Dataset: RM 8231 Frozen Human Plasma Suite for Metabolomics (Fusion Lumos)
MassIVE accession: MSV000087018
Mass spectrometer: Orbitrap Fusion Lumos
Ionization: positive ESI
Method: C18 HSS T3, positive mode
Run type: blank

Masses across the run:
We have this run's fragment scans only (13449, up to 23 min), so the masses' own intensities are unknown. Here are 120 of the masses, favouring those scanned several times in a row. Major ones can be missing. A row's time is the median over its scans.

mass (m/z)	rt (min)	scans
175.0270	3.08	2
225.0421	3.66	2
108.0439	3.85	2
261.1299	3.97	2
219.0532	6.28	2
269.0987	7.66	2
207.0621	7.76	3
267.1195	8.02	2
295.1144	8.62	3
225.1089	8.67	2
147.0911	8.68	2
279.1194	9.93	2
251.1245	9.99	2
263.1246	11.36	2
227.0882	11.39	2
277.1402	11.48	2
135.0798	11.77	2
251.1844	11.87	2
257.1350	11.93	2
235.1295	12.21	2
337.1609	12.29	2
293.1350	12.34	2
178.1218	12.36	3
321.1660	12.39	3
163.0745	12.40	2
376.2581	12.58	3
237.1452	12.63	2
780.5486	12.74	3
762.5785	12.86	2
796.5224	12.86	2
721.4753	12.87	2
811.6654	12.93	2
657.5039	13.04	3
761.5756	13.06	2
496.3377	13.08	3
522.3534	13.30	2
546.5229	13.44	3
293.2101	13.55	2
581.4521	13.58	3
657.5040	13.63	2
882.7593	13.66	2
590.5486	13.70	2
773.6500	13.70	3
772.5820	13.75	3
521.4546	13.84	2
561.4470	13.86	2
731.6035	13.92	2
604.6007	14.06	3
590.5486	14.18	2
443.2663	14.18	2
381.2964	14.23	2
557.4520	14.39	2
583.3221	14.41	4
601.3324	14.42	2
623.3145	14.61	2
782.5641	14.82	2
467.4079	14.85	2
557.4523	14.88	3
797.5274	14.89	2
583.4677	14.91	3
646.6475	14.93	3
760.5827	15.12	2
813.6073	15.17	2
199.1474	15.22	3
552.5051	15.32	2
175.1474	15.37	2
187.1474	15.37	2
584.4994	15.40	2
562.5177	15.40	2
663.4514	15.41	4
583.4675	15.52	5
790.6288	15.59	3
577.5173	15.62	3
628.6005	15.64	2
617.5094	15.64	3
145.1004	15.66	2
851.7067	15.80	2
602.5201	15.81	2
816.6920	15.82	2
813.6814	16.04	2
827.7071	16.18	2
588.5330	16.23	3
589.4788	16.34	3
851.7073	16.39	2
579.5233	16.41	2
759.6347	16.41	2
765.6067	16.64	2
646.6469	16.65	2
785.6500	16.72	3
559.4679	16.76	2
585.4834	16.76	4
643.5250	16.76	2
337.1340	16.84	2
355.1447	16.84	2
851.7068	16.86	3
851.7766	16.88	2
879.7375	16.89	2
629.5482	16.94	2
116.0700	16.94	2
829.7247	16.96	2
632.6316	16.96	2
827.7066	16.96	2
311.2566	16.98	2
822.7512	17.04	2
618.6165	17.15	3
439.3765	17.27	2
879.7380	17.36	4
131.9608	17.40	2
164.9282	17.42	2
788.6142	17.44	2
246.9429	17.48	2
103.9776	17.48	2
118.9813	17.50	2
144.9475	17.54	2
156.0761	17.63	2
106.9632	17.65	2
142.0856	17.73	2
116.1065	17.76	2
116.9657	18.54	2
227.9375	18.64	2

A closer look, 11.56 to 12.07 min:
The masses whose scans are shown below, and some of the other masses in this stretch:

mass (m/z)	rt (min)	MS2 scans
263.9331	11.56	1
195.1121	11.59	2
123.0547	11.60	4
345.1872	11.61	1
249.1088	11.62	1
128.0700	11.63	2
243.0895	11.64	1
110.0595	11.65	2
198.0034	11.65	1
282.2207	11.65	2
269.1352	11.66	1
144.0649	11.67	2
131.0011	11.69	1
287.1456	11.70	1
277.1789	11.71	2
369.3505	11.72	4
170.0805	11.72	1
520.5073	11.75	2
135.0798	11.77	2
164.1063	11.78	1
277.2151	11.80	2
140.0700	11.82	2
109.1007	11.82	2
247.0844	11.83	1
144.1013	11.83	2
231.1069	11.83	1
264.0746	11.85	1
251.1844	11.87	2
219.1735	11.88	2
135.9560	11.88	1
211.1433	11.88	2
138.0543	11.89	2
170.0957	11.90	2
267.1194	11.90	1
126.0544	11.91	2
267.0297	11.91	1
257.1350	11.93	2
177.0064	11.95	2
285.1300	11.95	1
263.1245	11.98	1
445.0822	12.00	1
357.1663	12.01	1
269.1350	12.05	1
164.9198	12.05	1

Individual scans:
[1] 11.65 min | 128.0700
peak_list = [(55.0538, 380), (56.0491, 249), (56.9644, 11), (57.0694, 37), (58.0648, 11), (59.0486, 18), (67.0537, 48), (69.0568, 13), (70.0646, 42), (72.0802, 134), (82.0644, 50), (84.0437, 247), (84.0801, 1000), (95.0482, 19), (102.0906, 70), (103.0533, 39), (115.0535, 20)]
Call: Composition C6H10NO2+; not identified further. Estimated probability 0.99.
Fragment ions: 55.0538 C4H7+ (loss of C2H3NO2); 56.0491 C3H6N+ (loss of C3H4O2); 67.0537 C5H7+ (loss of CH3NO2); 70.0646 C4H8N+ (loss of C2H2O2); 72.0802 C4H10N+ (loss of C2O2); 82.0644 C5H8N+ (loss of CH2O2); 84.0437 C4H6NO+ (loss of C2H4O); 84.0801 C5H10N+ (loss of CO2)

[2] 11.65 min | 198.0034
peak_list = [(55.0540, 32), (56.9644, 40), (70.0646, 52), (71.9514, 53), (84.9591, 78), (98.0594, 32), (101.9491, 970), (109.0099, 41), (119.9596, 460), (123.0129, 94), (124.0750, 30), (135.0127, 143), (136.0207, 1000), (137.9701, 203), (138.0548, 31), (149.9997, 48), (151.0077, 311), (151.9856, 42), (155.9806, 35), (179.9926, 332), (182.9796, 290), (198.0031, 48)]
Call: C8H8NOS2+; most likely C8H7NOS2 as [M+H]+. No structure assigned. Estimated probability 0.92. Likely class: Benzothiazoles.
Fragment ions: 109.0099 C6H5S+ (loss of C2H3NOS); 135.0127 C7H5NS+•; 136.0207 C7H6NS+ (loss of CH2OS); 149.9997 C7H4NOS+ (loss of CH4S); 151.0077 C7H5NOS+•; 179.9926 C8H6NS2+ (loss of H2O); 182.9796 C7H5NOS2+•; 198.0031 precursor
Candidates for C8H7NOS2 [M+H]+, with the chance of each: 2-methylsulfinyl-1,3-benzothiazole, CS(=O)c1nc2ccccc2s1 (in silico): 0.21; none of these: 0.79

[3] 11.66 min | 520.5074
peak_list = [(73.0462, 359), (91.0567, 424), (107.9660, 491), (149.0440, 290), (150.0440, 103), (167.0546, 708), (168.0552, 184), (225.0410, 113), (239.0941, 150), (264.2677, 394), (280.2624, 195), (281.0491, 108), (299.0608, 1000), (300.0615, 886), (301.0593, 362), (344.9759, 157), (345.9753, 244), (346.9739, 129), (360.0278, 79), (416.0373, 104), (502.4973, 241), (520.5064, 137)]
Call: [M+H-H2O]+ of Cer 18:1;O2/16:0, C34H67NO3 (rule-based lipid annotation).
Fragment ions: 280.2624 C18H34NO+; 520.5064 precursor

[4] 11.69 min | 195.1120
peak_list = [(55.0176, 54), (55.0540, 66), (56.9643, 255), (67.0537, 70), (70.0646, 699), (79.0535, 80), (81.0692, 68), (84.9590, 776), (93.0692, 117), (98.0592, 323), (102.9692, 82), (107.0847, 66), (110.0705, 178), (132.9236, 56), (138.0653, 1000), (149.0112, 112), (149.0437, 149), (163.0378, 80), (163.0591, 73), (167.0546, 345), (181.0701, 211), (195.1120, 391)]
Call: Ion formula probably C10H15N2O2+. Much of the strong signal is not assigned to this ion.

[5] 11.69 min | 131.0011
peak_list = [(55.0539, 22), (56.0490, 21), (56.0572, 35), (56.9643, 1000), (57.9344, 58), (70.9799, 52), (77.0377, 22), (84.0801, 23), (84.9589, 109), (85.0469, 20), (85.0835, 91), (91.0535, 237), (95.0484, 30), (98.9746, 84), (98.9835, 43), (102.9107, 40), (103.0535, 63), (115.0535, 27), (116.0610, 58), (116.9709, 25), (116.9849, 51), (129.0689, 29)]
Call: Likely calcium adduct ion: CaC3H7O3+. Estimated probability 0.85.

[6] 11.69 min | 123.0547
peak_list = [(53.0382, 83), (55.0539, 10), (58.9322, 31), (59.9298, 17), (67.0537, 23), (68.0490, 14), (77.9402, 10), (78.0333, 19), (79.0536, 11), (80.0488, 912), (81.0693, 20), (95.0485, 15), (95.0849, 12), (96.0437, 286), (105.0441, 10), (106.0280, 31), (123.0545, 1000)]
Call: Neutral formula C6H6N2O ([M+H]+); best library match Nicotinamide, SMILES NC(=O)c1cccnc1.
Fragment ions: 53.0382 C4H5+ (loss of C2H2N2O); 68.0490 C4H6N+ (loss of C2HNO); 78.0333 C5H4N+ (loss of CH3NO); 80.0488 C5H6N+ (loss of HNCO); 96.0437 C5H6NO+ (loss of HCN); 105.0441 C6H5N2+ (loss of H2O); 106.0280 C6H4NO+ (loss of NH3); 123.0545 precursor

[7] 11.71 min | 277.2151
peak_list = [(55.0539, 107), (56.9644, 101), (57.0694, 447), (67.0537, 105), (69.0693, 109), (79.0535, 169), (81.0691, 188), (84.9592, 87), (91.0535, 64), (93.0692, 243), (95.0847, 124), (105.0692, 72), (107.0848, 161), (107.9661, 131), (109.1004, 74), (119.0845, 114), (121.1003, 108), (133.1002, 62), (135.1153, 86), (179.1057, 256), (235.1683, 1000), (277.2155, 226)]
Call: Composition C18H29O2+; not identified further. Estimated probability 1.00.
Fragment ions: 55.0539 C4H7+; 57.0694 C4H9+; 67.0537 C5H7+; 69.0693 C5H9+; 79.0535 C6H7+ (loss of C12H22O2); 81.0691 C6H9+ (loss of C12H20O2); 91.0535 C7H7+ (loss of C11H22O2); 93.0692 C7H9+ (loss of C11H20O2); 95.0847 C7H11+ (loss of C11H18O2); 105.0692 C8H9+ (loss of C10H20O2); 107.0848 C8H11+ (loss of C10H18O2); 109.1004 C8H13+ (loss of C10H16O2); 119.0845 C9H11+ (loss of C9H18O2); 121.1003 C9H13+ (loss of C9H16O2); 133.1002 C10H13+ (loss of C8H16O2); 135.1153 C10H15+ (loss of C8H14O2); 179.1057 C11H15O2+ (loss of C7H14); 235.1683 C15H23O2+ (loss of C3H6); 277.2155 precursor

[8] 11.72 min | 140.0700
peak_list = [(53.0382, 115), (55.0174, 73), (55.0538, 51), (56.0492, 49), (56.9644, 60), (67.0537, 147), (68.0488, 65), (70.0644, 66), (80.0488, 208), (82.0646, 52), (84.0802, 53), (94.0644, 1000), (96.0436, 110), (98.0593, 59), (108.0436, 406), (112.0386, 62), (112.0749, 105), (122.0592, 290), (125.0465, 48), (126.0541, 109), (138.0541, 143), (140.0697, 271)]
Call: Composition C7H10NO2+; not identified further. Estimated probability 1.00.
Fragment ions: 53.0382 C4H5+ (loss of C3H5NO2); 55.0174 C3H3O+ (loss of C4H7NO); 55.0538 C4H7+ (loss of C3H3NO2); 56.0492 C3H6N+ (loss of C4H4O2); 67.0537 C5H7+ (loss of C2H3NO2); 68.0488 C4H6N+ (loss of C3H4O2); 70.0644 C4H8N+ (loss of C3H2O2); 80.0488 C5H6N+ (loss of C2H4O2); 82.0646 C5H8N+ (loss of C2H2O2); 84.0802 C5H10N+ (loss of C2O2); 94.0644 C6H8N+ (loss of CH2O2); 96.0436 C5H6NO+ (loss of C2H4O); 98.0593 C5H8NO+ (loss of C2H2O); 108.0436 C6H6NO+ (loss of CH4O); 112.0386 C5H6NO2+ (loss of C2H4); 112.0749 C6H10NO+ (loss of CO); 122.0592 C7H8NO+ (loss of H2O); 126.0541 C6H8NO2+ (loss of CH2); 140.0697 precursor
Candidates, with the chance of each: deferiprone, Cc1c(O)c(=O)ccn1C as [M+H]+: 0.07; 5-(hydroxymethyl)-1-methylpyrrole-2-carbaldehyde, Cn1c(C=O)ccc1CO as [M+H]+: 0.06; 1,4-dimethylpyridin-1-ium-2,3-diol, Cc1cc[n+](C)c(O)c1O as [M+H]+: 0.03; none of these: 0.84

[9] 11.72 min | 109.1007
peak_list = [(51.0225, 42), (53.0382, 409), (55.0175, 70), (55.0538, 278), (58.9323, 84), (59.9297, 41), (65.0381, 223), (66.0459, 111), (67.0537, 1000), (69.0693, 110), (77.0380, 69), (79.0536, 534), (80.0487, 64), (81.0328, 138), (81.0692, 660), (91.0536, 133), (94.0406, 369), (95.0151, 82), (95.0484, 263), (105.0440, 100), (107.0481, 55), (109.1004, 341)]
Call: Composition C8H13+; not identified further. Estimated probability 0.99.
Fragment ions: 51.0225 C4H3+ (loss of C4H10); 53.0382 C4H5+ (loss of C4H8); 55.0538 C4H7+ (loss of C4H6); 65.0381 C5H5+ (loss of C3H8); 67.0537 C5H7+ (loss of C3H6); 69.0693 C5H9+ (loss of C3H4); 79.0536 C6H7+ (loss of C2H6); 81.0692 C6H9+ (loss of C2H4); 109.1004 precursor

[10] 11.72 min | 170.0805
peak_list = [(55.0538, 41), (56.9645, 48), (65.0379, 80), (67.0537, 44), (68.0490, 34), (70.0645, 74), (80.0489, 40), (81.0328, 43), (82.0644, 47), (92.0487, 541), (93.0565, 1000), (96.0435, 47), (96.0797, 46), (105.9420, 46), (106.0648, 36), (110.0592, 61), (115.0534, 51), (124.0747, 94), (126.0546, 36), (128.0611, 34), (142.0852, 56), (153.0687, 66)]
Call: C8H12NO3+; most likely C8H11NO3 as [M+H]+. No structure assigned. Estimated probability 0.71.
Fragment ions: 55.0538 C4H7+ (loss of C4H5NO3); 65.0379 C5H5+ (loss of C3H7NO3); 67.0537 C5H7+ (loss of C3H5NO3); 70.0645 C4H8N+ (loss of C4H4O3); 81.0328 C5H5O+ (loss of C3H7NO2); 82.0644 C5H8N+ (loss of C3H4O3); 92.0487 C6H6N+ (loss of C2H6O3); 93.0565 C6H7N+•; 96.0435 C5H6NO+ (loss of C3H6O2); 96.0797 C6H10N+ (loss of C2H2O3); 110.0592 C6H8NO+ (loss of C2H4O2); 124.0747 C7H10NO+ (loss of CH2O2); 142.0852 C7H12NO2+ (loss of CO)
Candidates for C8H11NO3 [M+H]+, with the chance of each: pyridoxine, Cc1ncc(CO)c(CO)c1O: 0.12; 2-hydroxy-1-[1-(2-hydroxyethyl)pyrrol-2-yl]ethanone, O=C(CO)c1cccn1CCO: 0.06; 7-(hydroxymethyl)-2,3-dihydro-1H-pyrrolizine-1,2-diol, OCc1ccn2c1C(O)C(O)C2: 0.04; none of these: 0.78

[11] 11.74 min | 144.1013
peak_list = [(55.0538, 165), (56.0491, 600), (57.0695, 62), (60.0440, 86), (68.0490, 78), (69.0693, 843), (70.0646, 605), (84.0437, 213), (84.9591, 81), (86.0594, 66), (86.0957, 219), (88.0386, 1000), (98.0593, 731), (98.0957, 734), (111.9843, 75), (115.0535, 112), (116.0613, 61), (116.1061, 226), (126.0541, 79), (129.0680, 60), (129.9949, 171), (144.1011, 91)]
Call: Composition C7H14NO2+; not identified further. Estimated probability 0.99.
Fragment ions: 55.0538 C4H7+ (loss of C3H7NO2); 56.0491 C3H6N+ (loss of C4H8O2); 57.0695 C4H9+ (loss of C3H5NO2); 60.0440 C2H6NO+ (loss of C5H8O); 68.0490 C4H6N+ (loss of C3H8O2); 69.0693 C5H9+ (loss of C2H5NO2); 70.0646 C4H8N+ (loss of C3H6O2); 84.0437 C4H6NO+ (loss of C3H8O); 86.0594 C4H8NO+ (loss of C3H6O); 86.0957 C5H12N+ (loss of C2H2O2); 88.0386 C3H6NO2+ (loss of C4H8); 98.0593 C5H8NO+ (loss of C2H6O); 98.0957 C6H12N+ (loss of CH2O2); 116.1061 C6H14NO+ (loss of CO); 144.1011 precursor

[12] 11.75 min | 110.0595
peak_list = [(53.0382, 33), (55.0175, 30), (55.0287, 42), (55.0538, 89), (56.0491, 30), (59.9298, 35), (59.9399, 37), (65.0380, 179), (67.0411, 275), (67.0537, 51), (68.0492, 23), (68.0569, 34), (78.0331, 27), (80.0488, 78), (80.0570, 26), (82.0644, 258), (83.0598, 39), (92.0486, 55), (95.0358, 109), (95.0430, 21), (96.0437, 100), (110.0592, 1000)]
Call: Composition C6H8NO+; not identified further. Estimated probability 1.00.
Fragment ions: 53.0382 C4H5+ (loss of C2H3NO); 55.0175 C3H3O+ (loss of C3H5N); 55.0538 C4H7+ (loss of C2HNO); 56.0491 C3H6N+ (loss of C3H2O); 65.0380 C5H5+ (loss of CH3NO); 67.0537 C5H7+ (loss of HNCO); 68.0492 C4H6N+ (loss of C2H2O); 78.0331 C5H4N+ (loss of CH4O); 80.0488 C5H6N+ (loss of CH2O); 82.0644 C5H8N+ (loss of CO); 92.0486 C6H6N+ (loss of H2O); 95.0358 C5H5NO+•; 96.0437 C5H6NO+ (loss of CH2); 110.0592 precursor

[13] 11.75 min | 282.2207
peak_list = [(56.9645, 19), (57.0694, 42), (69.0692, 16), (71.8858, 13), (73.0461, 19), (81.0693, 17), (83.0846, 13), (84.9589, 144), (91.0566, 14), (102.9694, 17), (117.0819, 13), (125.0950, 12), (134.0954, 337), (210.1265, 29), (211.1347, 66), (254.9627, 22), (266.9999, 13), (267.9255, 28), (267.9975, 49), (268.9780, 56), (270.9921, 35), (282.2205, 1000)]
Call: Composition C20H28N+; not identified further. Estimated probability 0.98. Likely class: Benzene and substituted derivatives.
Fragment ions: 57.0694 C4H9+; 69.0692 C5H9+; 81.0693 C6H9+; 83.0846 C6H11+ (loss of C14H17N); 134.0954 C9H12N+ (loss of C11H16); 210.1265 C15H16N+ (loss of C5H12); 211.1347 C15H17N+•; 282.2205 precursor
Candidates for C20H27N [M+H]+, with the chance of each: N-phenyl-4-(2,4,4-trimethylpentan-2-yl)aniline, CC(C)(C)CC(C)(C)c1ccc(Nc2ccccc2)cc1: 0.14; DBDPA, CC(C)(C)c1ccc(Nc2ccc(C(C)(C)C)cc2)cc1: 0.04; none of these: 0.82

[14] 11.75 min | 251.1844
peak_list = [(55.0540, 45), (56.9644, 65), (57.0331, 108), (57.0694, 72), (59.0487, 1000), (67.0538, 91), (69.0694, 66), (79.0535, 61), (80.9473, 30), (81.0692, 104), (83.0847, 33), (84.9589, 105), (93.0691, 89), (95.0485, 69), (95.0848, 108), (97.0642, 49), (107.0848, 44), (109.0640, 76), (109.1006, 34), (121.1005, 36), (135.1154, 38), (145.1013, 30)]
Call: C12H27O5+; most likely C12H26O5 as [M+H]+. No structure assigned. Estimated probability 0.98.
Fragment ions: 55.0540 C4H7+; 57.0331 C3H5O+; 57.0694 C4H9+ (loss of C8H18O5); 59.0487 C3H7O+ (loss of C9H20O4); 67.0538 C5H7+; 69.0694 C5H9+; 79.0535 C6H7+; 81.0692 C6H9+; 93.0691 C7H9+; 95.0485 C6H7O+; 95.0848 C7H11+; 97.0642 C6H9O+; 107.0848 C8H11+; 109.0640 C7H9O+
Candidates for C12H26O5 [M+H]+, with the chance of each: Tetrapropylene glycol, CC(O)COC(C)COC(C)COC(C)CO: 0.33; CCC(O)OC(C)COCC(C)OC(O)CC: 0.05; CC(O)COC(C)COCC(C)OCC(C)O: 0.04; none of these: 0.58

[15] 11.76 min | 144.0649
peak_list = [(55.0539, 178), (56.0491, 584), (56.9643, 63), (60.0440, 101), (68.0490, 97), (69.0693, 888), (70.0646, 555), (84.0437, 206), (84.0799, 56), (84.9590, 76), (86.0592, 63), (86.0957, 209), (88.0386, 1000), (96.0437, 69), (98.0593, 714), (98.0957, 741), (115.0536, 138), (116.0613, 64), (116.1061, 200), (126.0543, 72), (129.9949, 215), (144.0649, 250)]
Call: Composition C6H10NO3+; not identified further. Estimated probability 0.98.
Fragment ions: 55.0539 C4H7+ (loss of C2H3NO3); 56.0491 C3H6N+ (loss of C3H4O3); 60.0440 C2H6NO+ (loss of C4H4O2); 68.0490 C4H6N+ (loss of C2H4O3); 69.0693 C5H9+ (loss of CHNO3); 70.0646 C4H8N+ (loss of C2H2O3); 84.0437 C4H6NO+ (loss of C2H4O2); 86.0592 C4H8NO+ (loss of C2H2O2); 88.0386 C3H6NO2+ (loss of C3H4O); 96.0437 C5H6NO+ (loss of CH4O2); 98.0593 C5H8NO+ (loss of CH2O2); 126.0543 C6H8NO2+ (loss of H2O); 144.0649 precursor

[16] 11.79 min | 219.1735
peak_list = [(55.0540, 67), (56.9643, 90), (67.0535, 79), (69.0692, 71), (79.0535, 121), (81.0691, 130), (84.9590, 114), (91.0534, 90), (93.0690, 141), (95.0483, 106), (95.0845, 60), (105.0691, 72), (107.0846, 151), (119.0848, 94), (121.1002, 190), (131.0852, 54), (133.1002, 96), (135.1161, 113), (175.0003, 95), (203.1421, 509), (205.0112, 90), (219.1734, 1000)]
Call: Composition C15H23O+; not identified further. Estimated probability 1.00.
Fragment ions: 55.0540 C4H7+ (loss of C11H16O); 67.0535 C5H7+ (loss of C10H16O); 69.0692 C5H9+ (loss of C10H14O); 79.0535 C6H7+ (loss of C9H16O); 81.0691 C6H9+ (loss of C9H14O); 91.0534 C7H7+ (loss of C8H16O); 93.0690 C7H9+ (loss of C8H14O); 95.0483 C6H7O+ (loss of C9H16); 95.0845 C7H11+ (loss of C8H12O); 105.0691 C8H9+ (loss of C7H14O); 107.0846 C8H11+ (loss of C7H12O); 119.0848 C9H11+ (loss of C6H12O); 121.1002 C9H13+ (loss of C6H10O); 131.0852 C10H11+ (loss of C5H12O); 133.1002 C10H13+ (loss of C5H10O); 135.1161 C10H15+ (loss of C5H8O); 203.1421 C14H19O+ (loss of CH4); 219.1734 precursor
Candidates for C15H24O2 [M+H-H2O]+, with the chance of each: 3,5-Di-tert-butyl-4-hydroxybenzyl alcohol, CC(C)(C)c1cc(CO)cc(C(C)(C)C)c1O: 0.46; none of these: 0.54

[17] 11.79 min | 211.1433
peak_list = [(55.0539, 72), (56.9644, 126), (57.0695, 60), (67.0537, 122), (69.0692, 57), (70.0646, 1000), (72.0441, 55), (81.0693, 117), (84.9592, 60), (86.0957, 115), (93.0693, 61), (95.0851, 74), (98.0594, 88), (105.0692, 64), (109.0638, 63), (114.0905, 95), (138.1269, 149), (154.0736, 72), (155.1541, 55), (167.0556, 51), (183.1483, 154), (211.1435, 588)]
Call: Formula C11H18N2O2, ion [M+H]+. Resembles Cyclo(proline-leucine) (CC(C)CC1NC(=O)C2CCCN2C1=O) but not peak for peak; possibly an isomer.
Fragment ions: 70.0646 C4H8N+ (loss of C7H11NO2); 72.0441 C3H6NO+ (loss of C8H13NO); 86.0957 C5H12N+ (loss of C6H7NO2); 98.0594 C5H8NO+ (loss of C6H11NO); 114.0905 C6H12NO+ (loss of C5H7NO); 138.1269 C9H16N+ (loss of C2H3NO2); 183.1483 C10H19N2O+ (loss of CO); 211.1435 precursor

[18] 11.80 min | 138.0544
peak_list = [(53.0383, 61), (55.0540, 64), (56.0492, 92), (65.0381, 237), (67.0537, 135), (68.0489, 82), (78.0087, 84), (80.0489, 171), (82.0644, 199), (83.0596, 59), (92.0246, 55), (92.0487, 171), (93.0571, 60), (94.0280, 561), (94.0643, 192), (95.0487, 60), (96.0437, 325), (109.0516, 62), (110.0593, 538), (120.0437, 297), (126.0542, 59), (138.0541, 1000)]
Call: Composition C7H8NO2+; not identified further. Estimated probability 0.99.
Fragment ions: 53.0383 C4H5+ (loss of C3H3NO2); 55.0540 C4H7+ (loss of C3HNO2); 56.0492 C3H6N+ (loss of C4H2O2); 65.0381 C5H5+ (loss of C2H3NO2); 67.0537 C5H7+ (loss of C2HNO2); 68.0489 C4H6N+ (loss of C3H2O2); 80.0489 C5H6N+ (loss of C2H2O2); 82.0644 C5H8N+ (loss of C2O2); 92.0487 C6H6N+ (loss of CH2O2); 93.0571 C6H7N+•; 94.0280 C5H4NO+ (loss of C2H4O); 94.0643 C6H8N+ (loss of CO2); 95.0487 C6H7O+ (loss of HNCO); 96.0437 C5H6NO+ (loss of C2H2O); 109.0516 C6H7NO+•; 110.0593 C6H8NO+ (loss of CO); 120.0437 C7H6NO+ (loss of H2O); 138.0541 precursor

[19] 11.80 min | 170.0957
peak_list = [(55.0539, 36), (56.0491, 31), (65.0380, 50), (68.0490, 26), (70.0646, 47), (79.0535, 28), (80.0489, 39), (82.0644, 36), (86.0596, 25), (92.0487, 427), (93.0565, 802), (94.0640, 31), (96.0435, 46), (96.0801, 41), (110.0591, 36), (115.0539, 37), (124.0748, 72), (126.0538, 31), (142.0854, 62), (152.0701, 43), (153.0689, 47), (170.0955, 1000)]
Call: Composition C12H12N+; not identified further. Estimated probability 1.00.
Fragment ions: 55.0539 C4H7+ (loss of C8H5N); 65.0380 C5H5+ (loss of C7H7N); 70.0646 C4H8N+ (loss of C8H4); 80.0489 C5H6N+ (loss of C7H6); 82.0644 C5H8N+ (loss of C7H4); 92.0487 C6H6N+ (loss of C6H6); 93.0565 C6H7N+•; 115.0539 C9H7+ (loss of C3H5N); 153.0689 C12H9+ (loss of NH3); 170.0955 precursor

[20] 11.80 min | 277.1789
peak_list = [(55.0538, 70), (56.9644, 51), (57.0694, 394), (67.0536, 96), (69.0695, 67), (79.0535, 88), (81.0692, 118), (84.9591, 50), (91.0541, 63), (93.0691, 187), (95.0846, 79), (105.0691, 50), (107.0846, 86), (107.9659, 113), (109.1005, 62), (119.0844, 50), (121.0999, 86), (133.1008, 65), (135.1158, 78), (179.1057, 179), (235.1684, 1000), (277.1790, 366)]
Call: Composition C17H25O3+; not identified further. Estimated probability 1.00.
Fragment ions: 55.0538 C4H7+; 57.0694 C4H9+; 67.0536 C5H7+; 69.0695 C5H9+; 79.0535 C6H7+ (loss of C11H18O3); 81.0692 C6H9+ (loss of C11H16O3); 91.0541 C7H7+ (loss of C10H18O3); 93.0691 C7H9+ (loss of C10H16O3); 95.0846 C7H11+ (loss of C10H14O3); 105.0691 C8H9+ (loss of C9H16O3); 107.0846 C8H11+ (loss of C9H14O3); 109.1005 C8H13+ (loss of C9H12O3); 119.0844 C9H11+ (loss of C8H14O3); 121.0999 C9H13+ (loss of C8H12O3); 133.1008 C10H13+ (loss of C7H12O3); 135.1158 C10H15+ (loss of C7H10O3); 179.1057 C11H15O2+ (loss of C6H10O); 235.1684 C15H23O2+ (loss of C2H2O); 277.1790 precursor

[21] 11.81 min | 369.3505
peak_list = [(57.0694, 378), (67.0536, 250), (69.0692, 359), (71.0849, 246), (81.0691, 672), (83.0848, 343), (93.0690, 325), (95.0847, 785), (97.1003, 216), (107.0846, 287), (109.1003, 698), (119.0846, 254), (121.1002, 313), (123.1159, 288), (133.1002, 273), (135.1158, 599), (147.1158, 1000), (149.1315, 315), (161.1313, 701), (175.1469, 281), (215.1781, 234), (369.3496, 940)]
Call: Composition C27H45+; not identified further. Estimated probability 1.00.
Fragment ions: 57.0694 C4H9+; 67.0536 C5H7+; 69.0692 C5H9+; 71.0849 C5H11+; 81.0691 C6H9+; 83.0848 C6H11+; 93.0690 C7H9+; 95.0847 C7H11+; 97.1003 C7H13+; 107.0846 C8H11+; 109.1003 C8H13+; 119.0846 C9H11+; 121.1002 C9H13+; 123.1159 C9H15+; 133.1002 C10H13+; 135.1158 C10H15+; 147.1158 C11H15+; 149.1315 C11H17+; 161.1313 C12H17+; 175.1469 C13H19+ (loss of C14H26); 215.1781 C16H23+ (loss of C11H22); 369.3496 precursor

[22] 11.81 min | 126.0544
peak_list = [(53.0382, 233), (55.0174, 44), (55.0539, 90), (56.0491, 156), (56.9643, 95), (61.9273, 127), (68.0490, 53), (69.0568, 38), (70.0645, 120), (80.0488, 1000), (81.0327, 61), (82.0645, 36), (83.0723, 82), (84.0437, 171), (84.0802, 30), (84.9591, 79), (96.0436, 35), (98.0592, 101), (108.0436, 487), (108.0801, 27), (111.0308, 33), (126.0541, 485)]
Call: C6H8NO2+; most likely C6H7NO2 as [M+H]+. No structure assigned. Estimated probability 0.77.
Fragment ions: 53.0382 C4H5+ (loss of C2H3NO2); 55.0174 C3H3O+ (loss of C3H5NO); 55.0539 C4H7+ (loss of C2HNO2); 56.0491 C3H6N+ (loss of C3H2O2); 68.0490 C4H6N+ (loss of C2H2O2); 70.0645 C4H8N+ (loss of C2O2); 80.0488 C5H6N+ (loss of CH2O2); 81.0327 C5H5O+ (loss of CH3NO); 84.0437 C4H6NO+ (loss of C2H2O); 98.0592 C5H8NO+ (loss of CO); 108.0436 C6H6NO+ (loss of H2O); 126.0541 precursor
Candidates for C6H7NO2 [M+H]+, with the chance of each: 4-Aminocatechol, Nc1ccc(O)c(O)c1: 0.12; 4-iminocyclohexa-1,5-diene-1,3-diol, N=C1C=CC(O)=CC1O: 0.04; 3-aminobenzene-1,2-diol, Nc1cccc(O)c1O: 0.03; none of these: 0.81

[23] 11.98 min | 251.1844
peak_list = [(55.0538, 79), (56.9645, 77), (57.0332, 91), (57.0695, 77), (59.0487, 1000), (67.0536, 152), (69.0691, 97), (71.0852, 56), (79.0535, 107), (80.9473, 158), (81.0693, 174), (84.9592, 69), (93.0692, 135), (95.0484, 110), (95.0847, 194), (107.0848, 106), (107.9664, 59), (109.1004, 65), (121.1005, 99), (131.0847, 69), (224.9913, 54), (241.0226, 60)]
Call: C12H27O5+; most likely C12H26O5 as [M+H]+. No structure assigned. Estimated probability 0.96.
Fragment ions: 55.0538 C4H7+; 57.0332 C3H5O+; 57.0695 C4H9+ (loss of C8H18O5); 59.0487 C3H7O+ (loss of C9H20O4); 67.0536 C5H7+; 69.0691 C5H9+; 71.0852 C5H11+ (loss of C7H16O5); 79.0535 C6H7+; 81.0693 C6H9+; 93.0692 C7H9+; 95.0484 C6H7O+; 95.0847 C7H11+; 107.0848 C8H11+; 109.1004 C8H13+; 121.1005 C9H13+; 131.0847 C10H11+

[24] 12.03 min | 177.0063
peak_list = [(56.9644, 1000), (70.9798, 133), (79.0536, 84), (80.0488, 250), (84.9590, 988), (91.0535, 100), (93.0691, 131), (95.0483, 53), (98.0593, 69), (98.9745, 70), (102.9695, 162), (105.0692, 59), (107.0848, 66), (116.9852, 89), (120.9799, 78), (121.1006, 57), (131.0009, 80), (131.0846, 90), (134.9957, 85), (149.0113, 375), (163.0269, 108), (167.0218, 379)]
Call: Likely calcium adduct ion: CaC4H9O5+. Estimated probability 0.90.

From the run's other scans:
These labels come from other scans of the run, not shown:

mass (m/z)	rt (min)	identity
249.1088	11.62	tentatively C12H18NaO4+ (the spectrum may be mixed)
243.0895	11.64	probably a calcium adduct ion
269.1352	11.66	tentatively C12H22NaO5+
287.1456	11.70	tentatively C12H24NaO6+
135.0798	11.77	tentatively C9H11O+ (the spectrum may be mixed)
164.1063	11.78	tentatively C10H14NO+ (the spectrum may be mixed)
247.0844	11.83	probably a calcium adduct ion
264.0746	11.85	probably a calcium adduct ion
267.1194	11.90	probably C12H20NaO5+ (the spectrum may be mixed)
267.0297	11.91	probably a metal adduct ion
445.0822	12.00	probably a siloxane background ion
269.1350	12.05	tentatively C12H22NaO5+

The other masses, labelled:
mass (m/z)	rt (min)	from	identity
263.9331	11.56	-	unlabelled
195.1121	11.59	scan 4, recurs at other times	tentatively C10H15N2O2+ (the spectrum may be mixed) (perhaps background, or a peak's tail)
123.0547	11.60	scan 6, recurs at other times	putatively Nicotinamide, C6H6N2O [M+H]+ (perhaps background, or a peak's tail)
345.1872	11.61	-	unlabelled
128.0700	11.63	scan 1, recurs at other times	C6H10NO2+ (perhaps background, or a peak's tail)
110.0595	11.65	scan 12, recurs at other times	C6H8NO+ (perhaps background, or a peak's tail)
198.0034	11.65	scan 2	probably C8H7NOS2 [M+H]+
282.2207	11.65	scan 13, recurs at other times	C20H28N+ (perhaps background, or a peak's tail)
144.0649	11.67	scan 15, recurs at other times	C6H10NO3+ (perhaps background, or a peak's tail)
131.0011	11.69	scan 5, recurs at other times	probably a calcium adduct ion (perhaps background, or a peak's tail)
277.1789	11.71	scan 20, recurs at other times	C17H25O3+ (perhaps background, or a peak's tail)
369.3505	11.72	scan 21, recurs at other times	C27H45+ (perhaps background, or a peak's tail)
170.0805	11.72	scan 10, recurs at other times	probably C8H11NO3 [M+H]+ (perhaps background, or a peak's tail)
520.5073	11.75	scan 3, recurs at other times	Cer 18:1;O2/16:0, C34H67NO3 [M+H-H2O]+ (perhaps background, or a peak's tail)
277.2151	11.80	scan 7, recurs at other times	C18H29O2+ (perhaps background, or a peak's tail)
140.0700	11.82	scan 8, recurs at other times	C7H10NO2+ (perhaps background, or a peak's tail)
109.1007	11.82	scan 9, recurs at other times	C8H13+ (perhaps background, or a peak's tail)
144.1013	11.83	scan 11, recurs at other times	C7H14NO2+ (perhaps background, or a peak's tail)
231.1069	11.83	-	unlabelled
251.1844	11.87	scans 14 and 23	probably C12H26O5 [M+H]+
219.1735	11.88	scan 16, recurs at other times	C15H23O+ (perhaps background, or a peak's tail)
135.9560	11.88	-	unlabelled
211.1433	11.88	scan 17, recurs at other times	tentatively Cyclo(proline-leucine) or an isomer, C11H18N2O2 [M+H]+ (perhaps background, or a peak's tail)
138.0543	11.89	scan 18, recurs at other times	C7H8NO2+ (perhaps background, or a peak's tail)
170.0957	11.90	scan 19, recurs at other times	C12H12N+ (perhaps background, or a peak's tail)
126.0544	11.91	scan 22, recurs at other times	probably C6H7NO2 [M+H]+ (perhaps background, or a peak's tail)
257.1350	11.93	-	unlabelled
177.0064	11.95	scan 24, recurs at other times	probably a calcium adduct ion (perhaps background, or a peak's tail)
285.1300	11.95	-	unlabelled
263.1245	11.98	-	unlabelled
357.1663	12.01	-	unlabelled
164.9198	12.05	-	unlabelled